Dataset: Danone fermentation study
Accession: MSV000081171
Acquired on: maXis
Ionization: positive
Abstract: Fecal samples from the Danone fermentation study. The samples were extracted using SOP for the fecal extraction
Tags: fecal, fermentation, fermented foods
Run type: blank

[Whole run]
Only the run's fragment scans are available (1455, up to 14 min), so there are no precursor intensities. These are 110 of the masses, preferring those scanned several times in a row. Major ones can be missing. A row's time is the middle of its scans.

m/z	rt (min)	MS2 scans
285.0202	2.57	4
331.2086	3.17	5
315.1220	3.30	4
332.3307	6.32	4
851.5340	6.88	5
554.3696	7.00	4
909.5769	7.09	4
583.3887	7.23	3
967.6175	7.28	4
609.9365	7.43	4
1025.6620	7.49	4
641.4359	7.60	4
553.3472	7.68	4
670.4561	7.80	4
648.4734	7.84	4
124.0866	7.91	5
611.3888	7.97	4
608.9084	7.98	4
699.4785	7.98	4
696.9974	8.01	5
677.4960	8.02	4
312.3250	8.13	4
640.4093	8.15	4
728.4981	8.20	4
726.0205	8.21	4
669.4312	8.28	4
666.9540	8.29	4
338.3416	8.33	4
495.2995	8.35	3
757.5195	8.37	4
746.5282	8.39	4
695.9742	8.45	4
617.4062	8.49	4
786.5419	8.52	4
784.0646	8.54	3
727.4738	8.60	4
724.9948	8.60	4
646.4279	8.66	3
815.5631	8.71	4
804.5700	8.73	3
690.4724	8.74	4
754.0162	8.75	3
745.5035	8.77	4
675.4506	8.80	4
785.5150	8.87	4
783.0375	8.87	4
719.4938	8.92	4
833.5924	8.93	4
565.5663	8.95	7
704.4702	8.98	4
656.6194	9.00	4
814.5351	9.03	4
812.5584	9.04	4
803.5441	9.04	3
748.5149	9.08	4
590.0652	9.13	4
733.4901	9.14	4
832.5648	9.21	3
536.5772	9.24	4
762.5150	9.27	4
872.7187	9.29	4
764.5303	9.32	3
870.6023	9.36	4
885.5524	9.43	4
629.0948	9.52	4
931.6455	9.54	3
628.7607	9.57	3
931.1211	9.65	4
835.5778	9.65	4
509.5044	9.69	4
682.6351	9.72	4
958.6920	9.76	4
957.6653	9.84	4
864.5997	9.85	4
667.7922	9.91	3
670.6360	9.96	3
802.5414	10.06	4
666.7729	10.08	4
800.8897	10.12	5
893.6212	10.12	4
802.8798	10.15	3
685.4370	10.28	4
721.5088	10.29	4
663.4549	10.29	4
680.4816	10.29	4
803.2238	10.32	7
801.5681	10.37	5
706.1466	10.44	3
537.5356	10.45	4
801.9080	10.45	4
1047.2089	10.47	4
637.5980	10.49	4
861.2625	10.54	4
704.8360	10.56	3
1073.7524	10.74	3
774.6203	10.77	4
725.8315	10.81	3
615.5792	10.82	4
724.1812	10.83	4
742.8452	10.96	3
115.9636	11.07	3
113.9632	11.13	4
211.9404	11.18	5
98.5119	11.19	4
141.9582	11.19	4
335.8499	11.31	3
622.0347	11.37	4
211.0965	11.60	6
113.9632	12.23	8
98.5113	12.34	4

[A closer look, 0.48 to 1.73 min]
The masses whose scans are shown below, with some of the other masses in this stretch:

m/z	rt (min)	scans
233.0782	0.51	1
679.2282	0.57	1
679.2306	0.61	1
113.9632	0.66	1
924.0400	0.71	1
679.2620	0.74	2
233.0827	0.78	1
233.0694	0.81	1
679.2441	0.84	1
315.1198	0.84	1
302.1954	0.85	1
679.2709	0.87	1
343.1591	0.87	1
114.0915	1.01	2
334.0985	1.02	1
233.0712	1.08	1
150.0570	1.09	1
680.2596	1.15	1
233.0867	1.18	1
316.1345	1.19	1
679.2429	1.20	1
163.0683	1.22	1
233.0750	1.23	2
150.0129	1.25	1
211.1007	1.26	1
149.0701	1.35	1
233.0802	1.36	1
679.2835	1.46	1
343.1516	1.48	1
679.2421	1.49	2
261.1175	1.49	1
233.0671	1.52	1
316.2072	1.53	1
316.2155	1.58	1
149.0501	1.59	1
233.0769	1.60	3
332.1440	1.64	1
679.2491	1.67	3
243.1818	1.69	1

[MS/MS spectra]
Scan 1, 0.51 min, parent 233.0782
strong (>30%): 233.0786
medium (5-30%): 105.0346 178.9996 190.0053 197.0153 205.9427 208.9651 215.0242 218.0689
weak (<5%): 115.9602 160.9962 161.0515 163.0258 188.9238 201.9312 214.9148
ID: Best ion formula, uncertain: C11H14NaO4+. A better scan would help confirm this.

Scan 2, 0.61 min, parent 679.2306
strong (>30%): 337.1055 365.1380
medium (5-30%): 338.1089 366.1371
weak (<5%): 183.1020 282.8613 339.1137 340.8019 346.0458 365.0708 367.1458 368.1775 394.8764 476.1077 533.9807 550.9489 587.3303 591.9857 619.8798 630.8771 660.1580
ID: Ranked ion formulas (unconfirmed): C38H40KO9+ 0.24. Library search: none.

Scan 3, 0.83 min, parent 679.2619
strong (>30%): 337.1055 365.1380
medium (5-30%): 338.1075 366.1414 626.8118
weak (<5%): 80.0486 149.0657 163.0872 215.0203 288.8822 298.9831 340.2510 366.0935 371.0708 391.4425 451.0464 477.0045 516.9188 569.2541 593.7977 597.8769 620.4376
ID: Ranked ion formulas (unconfirmed): C37H40N2NaO9+ 0.10. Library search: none.

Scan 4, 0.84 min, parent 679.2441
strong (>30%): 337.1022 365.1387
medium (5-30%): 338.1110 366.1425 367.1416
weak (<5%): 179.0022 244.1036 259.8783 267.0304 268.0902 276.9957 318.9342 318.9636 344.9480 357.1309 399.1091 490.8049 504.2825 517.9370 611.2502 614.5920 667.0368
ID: Best ion formula, uncertain: C35H35N8O5S+. A better scan would help confirm this.
Structure candidates for C35H34N8O5S [M+H]+, most likely first:
[C-]#[N+]C(=Cc1cc2c(s1)-c1ccc(N(C)CCOC(=O)NCc3ccc(COc4nc(N)nc5nc[nH]c45)cc3)cc1C2(C)C)C(=O)OC: 0.19
COC(=O)C(C#N)=Cc1cc2c(s1)-c1ccc(N(C)CCOC(=O)NCc3ccc(COc4nc(N)nc5nc[nH]c45)cc3)cc1C2(C)C: 0.10
other: 0.71

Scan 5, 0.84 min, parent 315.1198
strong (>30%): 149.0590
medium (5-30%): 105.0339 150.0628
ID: Ranked ion formulas (unconfirmed): C13H19N2O7+ 0.14. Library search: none.

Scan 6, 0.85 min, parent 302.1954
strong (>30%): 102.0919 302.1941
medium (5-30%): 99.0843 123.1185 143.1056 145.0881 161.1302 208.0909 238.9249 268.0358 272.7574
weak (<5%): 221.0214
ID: Best ion formula, uncertain: C15H28NO5+. A better scan would help confirm this.

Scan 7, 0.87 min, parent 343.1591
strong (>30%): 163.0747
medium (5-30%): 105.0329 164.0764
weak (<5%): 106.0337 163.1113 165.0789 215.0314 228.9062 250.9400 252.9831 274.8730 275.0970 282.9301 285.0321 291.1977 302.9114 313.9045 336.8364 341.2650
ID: Ranked ion formulas (unconfirmed): C13H27O10+ 0.23. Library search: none.

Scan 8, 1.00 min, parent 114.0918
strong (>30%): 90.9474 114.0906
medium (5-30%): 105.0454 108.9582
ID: Composition C6H12NO+; not identified further.

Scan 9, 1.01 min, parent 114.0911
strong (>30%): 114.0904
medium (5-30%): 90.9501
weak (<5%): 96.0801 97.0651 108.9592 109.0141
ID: Likely formula C6H11NO ([M+H]+, ion C6H12NO+).

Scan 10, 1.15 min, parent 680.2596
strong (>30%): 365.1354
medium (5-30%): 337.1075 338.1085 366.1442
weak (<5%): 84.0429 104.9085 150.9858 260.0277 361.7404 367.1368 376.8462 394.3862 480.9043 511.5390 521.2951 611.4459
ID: Ranked ion formulas (unconfirmed): C38H38N3O9+ 0.09. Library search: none.

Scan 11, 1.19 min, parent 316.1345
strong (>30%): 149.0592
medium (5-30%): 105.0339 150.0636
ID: Ranked ion formulas (unconfirmed): C21H18NO2+ 0.21; C18H19FNO3+ 0.11. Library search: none.

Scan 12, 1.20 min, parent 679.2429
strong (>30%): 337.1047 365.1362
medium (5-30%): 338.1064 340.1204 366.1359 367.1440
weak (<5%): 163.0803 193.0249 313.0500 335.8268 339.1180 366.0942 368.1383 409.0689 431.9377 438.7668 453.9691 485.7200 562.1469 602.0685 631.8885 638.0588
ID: Best ion formula, uncertain: C35H35N8O5S+. A better scan would help confirm this.
Structure candidates for C35H34N8O5S [M+H]+, most likely first:
[C-]#[N+]C(=Cc1cc2c(s1)-c1ccc(N(C)CCOC(=O)NCc3ccc(COc4nc(N)nc5nc[nH]c45)cc3)cc1C2(C)C)C(=O)OC: 0.10
COC(=O)C(C#N)=Cc1cc2c(s1)-c1ccc(N(C)CCOC(=O)NCc3ccc(COc4nc(N)nc5nc[nH]c45)cc3)cc1C2(C)C: 0.04
other: 0.86

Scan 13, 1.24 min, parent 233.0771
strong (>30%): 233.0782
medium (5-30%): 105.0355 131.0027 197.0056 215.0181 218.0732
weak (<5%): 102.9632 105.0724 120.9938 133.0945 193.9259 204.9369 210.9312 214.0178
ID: Best ion formula, uncertain: C11H14NaO4+. A better scan would help confirm this.

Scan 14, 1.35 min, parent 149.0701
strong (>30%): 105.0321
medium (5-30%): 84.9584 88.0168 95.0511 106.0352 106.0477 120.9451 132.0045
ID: Best ion formula, uncertain: C8H9N2O+. A better scan would help confirm this.

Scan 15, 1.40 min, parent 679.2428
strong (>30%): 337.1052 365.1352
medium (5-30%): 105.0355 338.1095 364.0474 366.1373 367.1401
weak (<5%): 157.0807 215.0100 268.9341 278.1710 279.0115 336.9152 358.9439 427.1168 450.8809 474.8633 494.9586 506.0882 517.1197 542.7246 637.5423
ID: Likely formula C35H34N8O5S ([M+H]+, ion C35H35N8O5S+). A better scan would help confirm this.
Structure candidates for C35H34N8O5S [M+H]+, most likely first:
[C-]#[N+]C(=Cc1cc2c(s1)-c1ccc(N(C)CCOC(=O)NCc3ccc(COc4nc(N)nc5nc[nH]c45)cc3)cc1C2(C)C)C(=O)OC: 0.22
COC(=O)C(C#N)=Cc1cc2c(s1)-c1ccc(N(C)CCOC(=O)NCc3ccc(COc4nc(N)nc5nc[nH]c45)cc3)cc1C2(C)C: 0.08
other: 0.70

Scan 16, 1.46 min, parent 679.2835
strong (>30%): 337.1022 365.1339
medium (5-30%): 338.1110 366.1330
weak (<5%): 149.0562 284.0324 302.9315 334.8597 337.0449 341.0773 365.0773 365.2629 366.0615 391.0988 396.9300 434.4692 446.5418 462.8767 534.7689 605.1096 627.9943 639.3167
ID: Ranked ion formulas (unconfirmed): C34H44N2NaO11+ 0.12. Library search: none.

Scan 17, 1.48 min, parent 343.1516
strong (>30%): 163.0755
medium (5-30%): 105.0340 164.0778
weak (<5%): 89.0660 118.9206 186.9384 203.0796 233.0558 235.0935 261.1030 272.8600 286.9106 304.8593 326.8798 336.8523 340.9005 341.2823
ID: Best ion formula, uncertain: C20H23O5+. A better scan would help confirm this.
Peaks:
105.0340 C7H5O+
163.0755 C10H11O2+ (loss of C10H12O3)
Structure candidates for C20H22O5 [M+H]+, most likely first:
Di(propylene glycol) dibenzoate, CC(COCC(C)OC(=O)c1ccccc1)OC(=O)c1ccccc1: 0.50
2-(2-benzoyloxypropoxy)propyl benzoate, CC(COC(=O)c1ccccc1)OCC(C)OC(=O)c1ccccc1: 0.04
other: 0.46

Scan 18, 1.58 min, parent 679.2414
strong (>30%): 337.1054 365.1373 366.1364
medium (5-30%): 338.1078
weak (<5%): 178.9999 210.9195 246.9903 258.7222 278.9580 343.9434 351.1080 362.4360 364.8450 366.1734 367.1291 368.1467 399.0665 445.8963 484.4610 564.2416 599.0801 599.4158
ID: Best ion formula, uncertain: C35H35N8O5S+. A better scan would help confirm this.
Structure candidates for C35H34N8O5S [M+H]+, most likely first:
[C-]#[N+]C(=Cc1cc2c(s1)-c1ccc(N(C)CCOC(=O)NCc3ccc(COc4nc(N)nc5nc[nH]c45)cc3)cc1C2(C)C)C(=O)OC: 0.19
COC(=O)C(C#N)=Cc1cc2c(s1)-c1ccc(N(C)CCOC(=O)NCc3ccc(COc4nc(N)nc5nc[nH]c45)cc3)cc1C2(C)C: 0.07
other: 0.74

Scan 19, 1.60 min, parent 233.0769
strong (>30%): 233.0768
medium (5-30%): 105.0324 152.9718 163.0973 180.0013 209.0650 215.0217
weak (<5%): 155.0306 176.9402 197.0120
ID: Best ion formula, uncertain: C11H14NaO4+. Another ion of the same compound would help confirm this.

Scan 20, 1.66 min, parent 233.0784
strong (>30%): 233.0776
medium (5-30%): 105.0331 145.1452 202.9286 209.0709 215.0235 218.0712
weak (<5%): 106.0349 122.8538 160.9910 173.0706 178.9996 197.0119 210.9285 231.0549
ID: Composition C11H14NaO4+; not identified further. Another ion of the same compound would help confirm this.

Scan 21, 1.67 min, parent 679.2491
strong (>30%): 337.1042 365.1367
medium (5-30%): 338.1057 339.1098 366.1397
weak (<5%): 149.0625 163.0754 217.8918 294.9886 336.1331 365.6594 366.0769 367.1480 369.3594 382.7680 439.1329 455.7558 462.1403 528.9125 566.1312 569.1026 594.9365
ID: Ranked ion formulas (unconfirmed): C35H39N2O12+ 0.08. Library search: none.

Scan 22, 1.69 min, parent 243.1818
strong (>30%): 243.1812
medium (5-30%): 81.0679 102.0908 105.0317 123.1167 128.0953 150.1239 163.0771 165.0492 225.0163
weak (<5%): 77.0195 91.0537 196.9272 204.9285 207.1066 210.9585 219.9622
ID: Small ions: 123.1167 C9H15+, 91.0537 C7H7+. Formula: undetermined. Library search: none.

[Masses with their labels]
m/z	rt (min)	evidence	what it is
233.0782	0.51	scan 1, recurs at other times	tentatively C11H14NaO4+ (perhaps background, or a peak's tail)
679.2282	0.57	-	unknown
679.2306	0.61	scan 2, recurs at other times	unknown (perhaps background, or a peak's tail)
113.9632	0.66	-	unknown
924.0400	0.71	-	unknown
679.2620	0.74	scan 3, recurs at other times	unknown (perhaps background, or a peak's tail)
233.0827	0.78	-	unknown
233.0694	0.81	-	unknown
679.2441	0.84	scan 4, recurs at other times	tentatively C35H35N8O5S+ (perhaps background, or a peak's tail)
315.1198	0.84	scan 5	unknown
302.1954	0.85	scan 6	tentatively C15H28NO5+
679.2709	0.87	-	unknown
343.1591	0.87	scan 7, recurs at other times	unknown (perhaps background, or a peak's tail)
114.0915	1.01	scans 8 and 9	probably C6H11NO [M+H]+
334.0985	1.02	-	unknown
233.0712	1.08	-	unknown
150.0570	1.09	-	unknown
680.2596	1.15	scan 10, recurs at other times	unknown (perhaps background, or a peak's tail)
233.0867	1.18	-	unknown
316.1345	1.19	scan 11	unknown
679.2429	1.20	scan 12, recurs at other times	tentatively C35H35N8O5S+ (perhaps background, or a peak's tail)
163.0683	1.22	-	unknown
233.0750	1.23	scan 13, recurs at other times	tentatively C11H14NaO4+ (perhaps background, or a peak's tail)
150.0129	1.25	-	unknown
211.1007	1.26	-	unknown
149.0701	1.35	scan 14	tentatively C8H9N2O+
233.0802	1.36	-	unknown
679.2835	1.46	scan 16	unknown
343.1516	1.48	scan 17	tentatively C20H23O5+
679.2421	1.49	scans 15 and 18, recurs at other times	probably C35H34N8O5S [M+H]+ (perhaps background, or a peak's tail)
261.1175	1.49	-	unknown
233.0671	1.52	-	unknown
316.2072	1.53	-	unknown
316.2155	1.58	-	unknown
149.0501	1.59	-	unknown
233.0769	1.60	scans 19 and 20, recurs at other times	tentatively C11H14NaO4+ (perhaps background, or a peak's tail)
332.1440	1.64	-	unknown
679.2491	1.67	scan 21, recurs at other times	unknown (perhaps background, or a peak's tail)
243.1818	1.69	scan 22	unknown